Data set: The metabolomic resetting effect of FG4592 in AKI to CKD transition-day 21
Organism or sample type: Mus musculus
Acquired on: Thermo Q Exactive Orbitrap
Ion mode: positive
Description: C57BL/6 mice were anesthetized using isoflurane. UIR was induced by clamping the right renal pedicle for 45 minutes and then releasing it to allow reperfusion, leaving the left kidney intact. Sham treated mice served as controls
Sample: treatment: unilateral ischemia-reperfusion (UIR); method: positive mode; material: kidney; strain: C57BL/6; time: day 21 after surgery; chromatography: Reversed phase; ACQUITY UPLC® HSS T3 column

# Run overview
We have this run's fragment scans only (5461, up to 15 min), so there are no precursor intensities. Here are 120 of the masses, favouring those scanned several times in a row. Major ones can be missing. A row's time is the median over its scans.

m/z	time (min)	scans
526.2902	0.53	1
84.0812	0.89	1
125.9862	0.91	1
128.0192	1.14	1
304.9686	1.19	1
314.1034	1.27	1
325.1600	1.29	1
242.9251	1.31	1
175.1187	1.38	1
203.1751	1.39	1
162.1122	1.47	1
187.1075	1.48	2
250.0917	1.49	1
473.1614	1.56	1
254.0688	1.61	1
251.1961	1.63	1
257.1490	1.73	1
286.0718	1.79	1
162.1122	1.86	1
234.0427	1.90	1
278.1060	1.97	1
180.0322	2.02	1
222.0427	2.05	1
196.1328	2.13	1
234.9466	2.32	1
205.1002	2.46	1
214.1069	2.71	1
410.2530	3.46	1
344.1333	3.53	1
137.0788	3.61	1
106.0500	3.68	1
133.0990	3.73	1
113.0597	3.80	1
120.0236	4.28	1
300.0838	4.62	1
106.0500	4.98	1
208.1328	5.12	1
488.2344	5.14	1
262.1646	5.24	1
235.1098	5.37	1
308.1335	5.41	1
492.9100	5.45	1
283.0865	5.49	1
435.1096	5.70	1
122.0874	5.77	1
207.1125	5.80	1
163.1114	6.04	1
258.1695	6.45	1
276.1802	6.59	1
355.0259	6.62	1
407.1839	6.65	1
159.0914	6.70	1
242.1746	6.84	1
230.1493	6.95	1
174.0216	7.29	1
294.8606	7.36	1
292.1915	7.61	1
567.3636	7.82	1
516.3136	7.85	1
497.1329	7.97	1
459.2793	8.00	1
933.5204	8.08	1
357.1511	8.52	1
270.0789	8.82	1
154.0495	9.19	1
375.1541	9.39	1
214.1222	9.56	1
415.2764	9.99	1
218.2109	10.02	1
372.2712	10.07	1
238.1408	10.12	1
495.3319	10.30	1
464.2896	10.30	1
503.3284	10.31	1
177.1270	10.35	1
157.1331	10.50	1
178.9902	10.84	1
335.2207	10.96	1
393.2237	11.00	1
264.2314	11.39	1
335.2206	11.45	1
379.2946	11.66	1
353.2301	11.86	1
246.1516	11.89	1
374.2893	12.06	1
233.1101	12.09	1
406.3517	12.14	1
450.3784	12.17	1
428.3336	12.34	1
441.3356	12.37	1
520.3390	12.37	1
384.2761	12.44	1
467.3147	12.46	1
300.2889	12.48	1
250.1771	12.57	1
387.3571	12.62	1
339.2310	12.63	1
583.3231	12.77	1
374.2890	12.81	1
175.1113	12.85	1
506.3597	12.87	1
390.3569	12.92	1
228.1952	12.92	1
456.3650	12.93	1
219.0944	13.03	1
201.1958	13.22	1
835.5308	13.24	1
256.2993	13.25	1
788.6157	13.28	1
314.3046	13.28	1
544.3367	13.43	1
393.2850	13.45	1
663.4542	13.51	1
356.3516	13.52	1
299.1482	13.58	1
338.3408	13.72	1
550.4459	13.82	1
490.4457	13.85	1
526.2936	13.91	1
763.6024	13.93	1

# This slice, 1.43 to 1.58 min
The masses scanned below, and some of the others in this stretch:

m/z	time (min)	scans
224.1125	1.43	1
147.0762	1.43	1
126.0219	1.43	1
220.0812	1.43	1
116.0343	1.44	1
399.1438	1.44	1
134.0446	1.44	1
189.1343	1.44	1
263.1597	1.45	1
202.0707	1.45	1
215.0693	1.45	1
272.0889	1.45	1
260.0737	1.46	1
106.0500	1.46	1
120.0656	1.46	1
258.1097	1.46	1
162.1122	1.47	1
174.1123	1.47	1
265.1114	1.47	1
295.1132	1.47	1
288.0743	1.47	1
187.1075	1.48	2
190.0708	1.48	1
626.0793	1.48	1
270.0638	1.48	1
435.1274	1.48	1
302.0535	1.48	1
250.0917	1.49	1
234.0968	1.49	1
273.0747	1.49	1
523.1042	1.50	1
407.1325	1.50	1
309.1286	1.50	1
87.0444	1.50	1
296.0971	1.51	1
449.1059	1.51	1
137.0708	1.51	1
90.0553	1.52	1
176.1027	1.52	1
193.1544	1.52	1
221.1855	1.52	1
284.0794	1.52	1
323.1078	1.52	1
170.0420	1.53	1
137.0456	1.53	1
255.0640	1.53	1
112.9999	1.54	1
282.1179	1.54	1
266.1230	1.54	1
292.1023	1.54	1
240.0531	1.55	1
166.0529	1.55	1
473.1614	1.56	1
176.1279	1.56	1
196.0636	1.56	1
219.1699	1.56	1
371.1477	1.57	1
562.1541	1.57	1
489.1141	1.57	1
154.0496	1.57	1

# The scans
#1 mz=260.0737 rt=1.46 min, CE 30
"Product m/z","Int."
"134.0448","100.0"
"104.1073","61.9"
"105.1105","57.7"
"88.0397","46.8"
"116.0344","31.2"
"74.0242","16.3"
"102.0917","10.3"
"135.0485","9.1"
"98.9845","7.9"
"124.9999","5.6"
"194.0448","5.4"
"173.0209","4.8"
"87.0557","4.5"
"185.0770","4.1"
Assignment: Ion C8H15NNaO7+, likely [M+Na]+ of C8H15NO7; structure open. Another ion of the same compound would help confirm this.

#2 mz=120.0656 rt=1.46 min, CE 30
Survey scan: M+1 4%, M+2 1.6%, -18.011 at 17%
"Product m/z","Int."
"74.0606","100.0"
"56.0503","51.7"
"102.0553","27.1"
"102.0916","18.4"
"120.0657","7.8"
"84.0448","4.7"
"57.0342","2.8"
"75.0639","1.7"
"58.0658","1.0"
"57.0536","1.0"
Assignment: Ion C4H10NO3+, likely [M+H]+ of C4H9NO3; structure open. Likely class: Carboxylic acids and derivatives.
Chance of each structure for C4H9NO3 [M+H]+:
threonine, CC(O)C(N)C(=O)O 0.16
other 0.84

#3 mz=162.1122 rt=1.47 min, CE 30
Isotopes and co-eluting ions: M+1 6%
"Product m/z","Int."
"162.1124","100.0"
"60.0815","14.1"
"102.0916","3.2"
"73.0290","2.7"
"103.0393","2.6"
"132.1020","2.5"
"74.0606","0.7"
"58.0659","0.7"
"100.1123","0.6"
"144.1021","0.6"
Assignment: The ion is C7H16NO3+.
Chance of each structure for C7H16NO3 [M]+:
C[N+](C)(C)CC(O)C(=O)CO (in silico) 0.19
C[N+](C)(C)C(CO)C(O)C=O (in silico) 0.03
Carnitine, C[N+](C)(C)CC(O)CC(=O)O 0.03
other 0.75

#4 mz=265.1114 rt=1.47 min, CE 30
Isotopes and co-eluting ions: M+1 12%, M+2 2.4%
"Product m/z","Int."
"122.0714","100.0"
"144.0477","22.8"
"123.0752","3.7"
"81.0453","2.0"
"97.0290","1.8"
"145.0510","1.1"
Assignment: The ion is C12H17N4OS+. Likely class: Diazines.

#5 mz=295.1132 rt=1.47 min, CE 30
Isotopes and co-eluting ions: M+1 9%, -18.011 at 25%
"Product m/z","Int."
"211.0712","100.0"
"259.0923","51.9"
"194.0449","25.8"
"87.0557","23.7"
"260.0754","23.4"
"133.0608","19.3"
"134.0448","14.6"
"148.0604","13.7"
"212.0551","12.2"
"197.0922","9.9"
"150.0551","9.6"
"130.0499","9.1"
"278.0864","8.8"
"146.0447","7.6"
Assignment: Ion C10H19N2O8+, likely [M+H]+ of C10H18N2O8; structure open.
Chance of each structure for C10H18N2O8 [M+H]+:
Fructose-asparagine, NC(=O)CC(NCC(=O)C(O)C(O)C(O)CO)C(=O)O 0.19
NC(=O)CC(NC(C=O)C(O)C(O)C(O)CO)C(=O)O (in silico) 0.03
other 0.78

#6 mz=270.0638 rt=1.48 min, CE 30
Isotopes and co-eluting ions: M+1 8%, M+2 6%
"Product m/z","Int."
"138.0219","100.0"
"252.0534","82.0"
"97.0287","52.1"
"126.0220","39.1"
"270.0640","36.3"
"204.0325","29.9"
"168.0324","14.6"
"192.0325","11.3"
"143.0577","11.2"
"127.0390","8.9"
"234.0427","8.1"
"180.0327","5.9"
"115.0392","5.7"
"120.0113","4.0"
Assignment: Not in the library, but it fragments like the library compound (O=C(O)C(O)C(O)C(O)C(O)CNCCS(=O)(=O)O) offset by -34.0055 = -H2O2. That gives C8H15NO7S ([M+H]+). The link is tentative.

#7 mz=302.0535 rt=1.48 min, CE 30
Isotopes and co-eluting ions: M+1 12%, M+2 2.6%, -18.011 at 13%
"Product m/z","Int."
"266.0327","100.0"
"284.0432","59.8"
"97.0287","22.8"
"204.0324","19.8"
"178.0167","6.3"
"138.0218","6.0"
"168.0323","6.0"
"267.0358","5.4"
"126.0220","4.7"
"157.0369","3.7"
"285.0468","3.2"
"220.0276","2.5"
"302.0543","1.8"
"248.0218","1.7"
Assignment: Ion C8H16NO9S+, likely [M+H]+ of C8H15NO9S; structure open.
Chance of each structure for C8H15NO9S [M+H]+:
O=C(NCCS(=O)(=O)O)C1OC(O)C(O)C(O)C1O (in silico) 0.11
other 0.89

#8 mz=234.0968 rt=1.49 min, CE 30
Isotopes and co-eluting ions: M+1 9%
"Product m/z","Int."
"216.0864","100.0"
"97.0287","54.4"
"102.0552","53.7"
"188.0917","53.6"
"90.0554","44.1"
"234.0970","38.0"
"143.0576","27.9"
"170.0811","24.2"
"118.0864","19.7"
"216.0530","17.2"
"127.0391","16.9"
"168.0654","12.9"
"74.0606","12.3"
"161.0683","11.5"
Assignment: The ion is C9H16NO6+. Likely class: Carboxylic acids and derivatives.

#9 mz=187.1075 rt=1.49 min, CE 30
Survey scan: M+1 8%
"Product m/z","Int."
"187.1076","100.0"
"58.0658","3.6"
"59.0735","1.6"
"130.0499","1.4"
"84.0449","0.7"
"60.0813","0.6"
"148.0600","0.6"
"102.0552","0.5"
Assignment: Mass differences fit C5H7NO3 to 58.0658. Ion C8H15N2O3+, likely [M+H]+ of C8H14N2O3; structure open. A better scan would help confirm this.

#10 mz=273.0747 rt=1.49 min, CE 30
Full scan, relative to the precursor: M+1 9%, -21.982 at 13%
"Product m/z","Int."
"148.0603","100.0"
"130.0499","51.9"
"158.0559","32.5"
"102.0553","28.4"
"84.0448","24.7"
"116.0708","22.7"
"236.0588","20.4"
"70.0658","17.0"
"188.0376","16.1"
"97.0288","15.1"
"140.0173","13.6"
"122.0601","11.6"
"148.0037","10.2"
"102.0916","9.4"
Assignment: The ion is C7H17N2O7S+. Another ion of the same compound would help confirm this.

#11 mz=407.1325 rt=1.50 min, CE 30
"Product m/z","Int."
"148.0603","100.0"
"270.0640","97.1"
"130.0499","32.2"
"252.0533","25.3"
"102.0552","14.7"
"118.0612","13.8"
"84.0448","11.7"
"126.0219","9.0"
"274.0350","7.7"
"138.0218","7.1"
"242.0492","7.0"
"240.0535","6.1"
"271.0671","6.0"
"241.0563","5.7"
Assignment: Small ions: 130.0499 C5H8NO3+, 102.0552 C4H8NO2+, 84.0448 C4H6NO+. Formula: undetermined. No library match.

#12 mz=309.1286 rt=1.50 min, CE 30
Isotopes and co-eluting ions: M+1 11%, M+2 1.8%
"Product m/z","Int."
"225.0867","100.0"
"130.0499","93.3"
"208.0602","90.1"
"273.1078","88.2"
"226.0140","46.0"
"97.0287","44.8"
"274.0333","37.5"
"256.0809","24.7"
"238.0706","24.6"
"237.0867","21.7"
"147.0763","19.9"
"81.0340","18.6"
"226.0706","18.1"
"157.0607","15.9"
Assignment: Ion C11H21N2O8+, likely [M+H]+ of C11H20N2O8; structure open. Likely class: Carboxylic acids and derivatives.
Chance of each structure for C11H20N2O8 [M+H]+:
NC(=O)CCC(NCC(=O)C(O)C(O)C(O)CO)C(=O)O 0.45
NC(=O)CCC(NC(C=O)C(O)C(O)C(O)CO)C(=O)O (in silico) 0.03
other 0.52

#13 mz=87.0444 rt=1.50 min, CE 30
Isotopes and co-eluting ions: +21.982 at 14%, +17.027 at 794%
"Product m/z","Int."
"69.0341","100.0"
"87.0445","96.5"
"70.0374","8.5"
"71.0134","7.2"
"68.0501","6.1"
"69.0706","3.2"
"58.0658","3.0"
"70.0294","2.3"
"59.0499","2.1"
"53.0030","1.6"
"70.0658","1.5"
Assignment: Mass differences fit H2O to 69.0341. Ion formula probably C4H7O2+.

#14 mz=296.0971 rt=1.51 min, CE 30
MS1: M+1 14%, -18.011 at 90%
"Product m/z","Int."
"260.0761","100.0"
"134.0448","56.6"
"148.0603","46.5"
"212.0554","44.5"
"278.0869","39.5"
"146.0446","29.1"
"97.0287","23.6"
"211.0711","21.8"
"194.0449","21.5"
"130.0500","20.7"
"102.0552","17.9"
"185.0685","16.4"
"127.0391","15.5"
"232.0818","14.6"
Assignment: Ion C10H18NO9+, likely [M+H]+ of C10H17NO9; structure open. Likely class: Carboxylic acids and derivatives.

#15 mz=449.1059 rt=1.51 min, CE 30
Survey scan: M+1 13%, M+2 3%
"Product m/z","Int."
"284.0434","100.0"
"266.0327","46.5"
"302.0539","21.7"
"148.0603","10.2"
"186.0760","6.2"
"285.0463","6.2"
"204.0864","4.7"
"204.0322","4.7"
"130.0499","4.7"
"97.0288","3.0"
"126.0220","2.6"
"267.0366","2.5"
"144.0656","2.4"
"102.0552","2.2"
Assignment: Tentative formulas, best first: C15H22N4O10P+, score 0.74; C13H25N2O13S+, score 0.11. Top candidate: [M+H]+ of C15H21N4O10P. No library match.

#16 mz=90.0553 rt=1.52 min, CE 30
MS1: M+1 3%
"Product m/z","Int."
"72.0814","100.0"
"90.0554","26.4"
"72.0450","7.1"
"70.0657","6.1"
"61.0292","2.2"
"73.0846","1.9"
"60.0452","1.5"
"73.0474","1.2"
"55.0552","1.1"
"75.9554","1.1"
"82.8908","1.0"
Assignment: Small ions: 72.0450 C3H6NO+. Formula: undetermined. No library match.

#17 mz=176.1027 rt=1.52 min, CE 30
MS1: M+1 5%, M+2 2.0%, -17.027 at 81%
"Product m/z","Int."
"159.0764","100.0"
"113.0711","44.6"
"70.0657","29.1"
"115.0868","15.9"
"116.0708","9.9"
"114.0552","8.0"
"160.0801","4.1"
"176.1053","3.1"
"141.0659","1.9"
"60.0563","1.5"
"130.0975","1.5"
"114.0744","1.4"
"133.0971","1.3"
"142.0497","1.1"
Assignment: C6H13N3O3, seen as [M+H]+. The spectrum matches Citrulline, N=C(O)NCCCC(N)C(=O)O (MSI level 2). Belongs to Organic acids and derivatives > Carboxylic acids and derivatives.

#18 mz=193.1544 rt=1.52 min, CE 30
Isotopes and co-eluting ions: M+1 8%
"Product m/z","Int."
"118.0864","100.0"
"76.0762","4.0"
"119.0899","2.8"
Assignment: Ion formula probably C8H21N2O3+. Another ion of the same compound would help confirm this.

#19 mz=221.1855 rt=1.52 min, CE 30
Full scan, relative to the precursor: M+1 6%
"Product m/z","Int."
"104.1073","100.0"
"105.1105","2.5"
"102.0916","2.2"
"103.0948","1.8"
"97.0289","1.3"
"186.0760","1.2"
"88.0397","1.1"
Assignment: The ion is C10H25N2O3+. Another ion of the same compound would help confirm this.

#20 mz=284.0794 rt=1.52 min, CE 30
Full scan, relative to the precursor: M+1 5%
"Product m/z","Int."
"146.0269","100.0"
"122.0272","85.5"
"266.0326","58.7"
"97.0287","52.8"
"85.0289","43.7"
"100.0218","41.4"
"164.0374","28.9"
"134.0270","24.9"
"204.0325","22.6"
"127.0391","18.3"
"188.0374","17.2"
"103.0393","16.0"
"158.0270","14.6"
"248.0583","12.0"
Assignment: Ion C9H18NO7S+, likely [M+H]+ of C9H17NO7S; structure open.

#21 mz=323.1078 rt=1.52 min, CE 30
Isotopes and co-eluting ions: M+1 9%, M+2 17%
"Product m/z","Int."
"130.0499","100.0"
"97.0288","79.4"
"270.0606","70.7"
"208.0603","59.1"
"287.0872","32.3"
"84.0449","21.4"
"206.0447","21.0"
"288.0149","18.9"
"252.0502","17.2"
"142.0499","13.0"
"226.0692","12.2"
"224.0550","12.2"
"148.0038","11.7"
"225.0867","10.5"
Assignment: Ion C11H19N2O9+, likely [M+H]+ of C11H18N2O9; structure open. Likely class: Carboxylic acids and derivatives.

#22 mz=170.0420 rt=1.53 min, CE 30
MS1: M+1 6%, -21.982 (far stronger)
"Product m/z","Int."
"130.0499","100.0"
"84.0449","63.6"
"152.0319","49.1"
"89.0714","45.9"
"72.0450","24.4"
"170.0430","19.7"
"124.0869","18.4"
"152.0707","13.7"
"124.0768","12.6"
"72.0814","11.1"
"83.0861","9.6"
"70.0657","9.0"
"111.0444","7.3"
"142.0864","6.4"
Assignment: Mass differences fit H2O to 152.0319. Tentatively glutamic acid, NC(CCC(=O)O)C(=O)O (C5H9NO4, [M+Na]+). Likely class: Carboxylic acids and derivatives.
Chance of each structure for C5H9NO4 [M+Na]+:
glutamic acid, NC(CCC(=O)O)C(=O)O 0.53
N-acetylserine, CC(=O)NC(CO)C(=O)O 0.04
other 0.43

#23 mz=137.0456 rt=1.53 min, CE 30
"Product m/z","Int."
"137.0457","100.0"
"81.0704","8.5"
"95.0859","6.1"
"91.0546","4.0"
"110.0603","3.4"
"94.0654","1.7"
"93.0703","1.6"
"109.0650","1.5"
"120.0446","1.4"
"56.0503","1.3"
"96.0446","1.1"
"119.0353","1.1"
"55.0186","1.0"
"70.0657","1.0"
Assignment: Mass differences fit H2O to 119.0353. The ion is C5H5N4O+.

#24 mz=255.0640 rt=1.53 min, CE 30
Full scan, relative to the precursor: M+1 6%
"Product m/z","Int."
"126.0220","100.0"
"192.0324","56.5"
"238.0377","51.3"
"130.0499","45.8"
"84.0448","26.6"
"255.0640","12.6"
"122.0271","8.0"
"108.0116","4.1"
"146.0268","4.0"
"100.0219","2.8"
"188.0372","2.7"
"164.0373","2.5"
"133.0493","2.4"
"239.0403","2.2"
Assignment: Mass differences fit NH3 to 238.0377, C5H7NO3 to 126.0220. [M+H]+ of C7H14N2O6S, probably Glutaurine, NC(CCC(=O)NCCS(=O)(=O)O)C(=O)O. Likely class: Carboxylic acids and derivatives.
Chance of each structure for C7H14N2O6S [M+H]+:
Glutaurine, NC(CCC(=O)NCCS(=O)(=O)O)C(=O)O 0.81
other 0.19

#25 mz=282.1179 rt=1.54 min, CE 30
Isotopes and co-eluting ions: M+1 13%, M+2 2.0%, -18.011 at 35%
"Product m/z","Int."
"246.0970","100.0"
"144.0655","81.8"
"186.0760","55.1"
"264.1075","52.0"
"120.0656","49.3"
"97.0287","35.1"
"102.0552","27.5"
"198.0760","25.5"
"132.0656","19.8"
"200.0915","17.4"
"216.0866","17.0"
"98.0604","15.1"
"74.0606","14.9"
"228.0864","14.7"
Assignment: Ion C10H20NO8+, likely [M+H]+ of C10H19NO8; structure open.
Chance of each structure for C10H19NO8 [M+H]+:
CC(O)C(NCC1(O)OCC(O)C(O)C1O)C(=O)O 0.09
CC(O)C(NCC(=O)C(O)C(O)C(O)CO)C(=O)O 0.06
CC(O)C(NC(C=O)C(O)C(O)C(O)CO)C(=O)O (in silico) 0.06
N-(1-Deoxy-1-fructosyl)threonine, CC(O)C(NCC1(O)OC(CO)C(O)C1O)C(=O)O 0.04
other 0.75

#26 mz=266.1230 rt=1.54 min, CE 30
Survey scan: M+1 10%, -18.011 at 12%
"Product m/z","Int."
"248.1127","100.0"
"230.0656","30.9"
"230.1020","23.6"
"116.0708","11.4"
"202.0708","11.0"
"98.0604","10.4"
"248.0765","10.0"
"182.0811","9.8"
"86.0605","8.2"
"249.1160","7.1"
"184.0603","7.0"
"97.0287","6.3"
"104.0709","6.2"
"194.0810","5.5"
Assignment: Ion C10H20NO7+, likely [M+H]+ of C10H19NO7; structure open.
Chance of each structure for C10H19NO7 [M+H]+:
1-[(3-carboxypropyl)amino]-1-deoxy-fructofuranose, O=C(O)CCCNCC1(O)OC(CO)C(O)C1O 0.13
O=CC(NCCCC(=O)O)C(O)C(O)C(O)CO (in silico) 0.05
O=C(O)CCCNCC(=O)C(O)C(O)C(O)CO 0.04
other 0.78

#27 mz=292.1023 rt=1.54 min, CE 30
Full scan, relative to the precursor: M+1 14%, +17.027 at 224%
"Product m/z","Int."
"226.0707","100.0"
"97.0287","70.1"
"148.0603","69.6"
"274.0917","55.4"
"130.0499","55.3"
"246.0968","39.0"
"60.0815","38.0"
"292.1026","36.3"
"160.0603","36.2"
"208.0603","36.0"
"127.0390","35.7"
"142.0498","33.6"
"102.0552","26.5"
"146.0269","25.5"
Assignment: The ion is C11H18NO8+. Likely class: Carboxylic acids and derivatives.

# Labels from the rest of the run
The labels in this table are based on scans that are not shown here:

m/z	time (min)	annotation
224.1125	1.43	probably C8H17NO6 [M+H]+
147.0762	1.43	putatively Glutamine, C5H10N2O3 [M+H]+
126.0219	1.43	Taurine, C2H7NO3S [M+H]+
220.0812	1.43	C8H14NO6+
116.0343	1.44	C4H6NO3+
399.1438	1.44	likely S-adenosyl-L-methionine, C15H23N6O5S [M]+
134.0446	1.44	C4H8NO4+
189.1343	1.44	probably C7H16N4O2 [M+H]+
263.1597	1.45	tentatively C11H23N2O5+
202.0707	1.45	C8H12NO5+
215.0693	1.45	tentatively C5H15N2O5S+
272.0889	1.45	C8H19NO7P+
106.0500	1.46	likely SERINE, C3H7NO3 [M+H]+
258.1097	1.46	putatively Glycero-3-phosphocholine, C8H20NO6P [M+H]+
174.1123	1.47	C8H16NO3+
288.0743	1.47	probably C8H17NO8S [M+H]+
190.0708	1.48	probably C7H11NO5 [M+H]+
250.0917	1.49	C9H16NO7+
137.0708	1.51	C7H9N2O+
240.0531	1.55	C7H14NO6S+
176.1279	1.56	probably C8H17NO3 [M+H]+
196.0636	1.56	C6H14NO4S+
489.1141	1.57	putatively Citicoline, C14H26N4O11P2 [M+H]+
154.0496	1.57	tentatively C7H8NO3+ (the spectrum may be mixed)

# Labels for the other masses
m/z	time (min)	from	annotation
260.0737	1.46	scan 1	probably C8H15NO7 [M+Na]+
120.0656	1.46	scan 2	probably C4H9NO3 [M+H]+
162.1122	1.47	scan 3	C7H16NO3+
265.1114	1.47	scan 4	C12H17N4OS+
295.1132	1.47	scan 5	probably C10H18N2O8 [M+H]+
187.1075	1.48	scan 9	probably C8H14N2O3 [M+H]+
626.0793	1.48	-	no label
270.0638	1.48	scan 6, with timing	probably [M+H-H2O]+ of the molecule that gives 288.0743 (C8H17NO8S)
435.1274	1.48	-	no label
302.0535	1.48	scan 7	probably C8H15NO9S [M+H]+
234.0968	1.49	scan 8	C9H16NO6+
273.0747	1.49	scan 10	probably C7H17N2O7S+
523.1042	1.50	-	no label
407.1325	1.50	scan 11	no label
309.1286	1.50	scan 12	probably C11H20N2O8 [M+H]+
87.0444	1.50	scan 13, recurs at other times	tentatively C4H7O2+ (perhaps background, or a peak's tail)
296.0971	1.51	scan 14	probably C10H17NO9 [M+H]+
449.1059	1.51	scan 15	no label
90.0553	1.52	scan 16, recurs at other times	no label (perhaps background, or a peak's tail)
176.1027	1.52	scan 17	putatively Citrulline, C6H13N3O3 [M+H]+
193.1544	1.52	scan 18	tentatively C8H21N2O3+
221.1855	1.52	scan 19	probably C10H25N2O3+
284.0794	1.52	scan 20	probably C9H17NO7S [M+H]+
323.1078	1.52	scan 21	probably C11H18N2O9 [M+H]+
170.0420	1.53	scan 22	tentatively glutamic acid, C5H9NO4 [M+Na]+
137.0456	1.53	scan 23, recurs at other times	probably C5H5N4O+ (perhaps background, or a peak's tail)
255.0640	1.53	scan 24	likely Glutaurine, C7H14N2O6S [M+H]+
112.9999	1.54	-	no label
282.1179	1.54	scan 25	probably C10H19NO8 [M+H]+
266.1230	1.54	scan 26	probably C10H19NO7 [M+H]+
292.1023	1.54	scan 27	C11H18NO8+
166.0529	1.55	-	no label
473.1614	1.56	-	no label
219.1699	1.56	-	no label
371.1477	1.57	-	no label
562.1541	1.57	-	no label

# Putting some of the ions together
- At 1.47 min, 2 masses probably come from one molecule, C8H17NO8S: 288.0743 [M+H]+ and 270.0638 [M+H-H2O]+.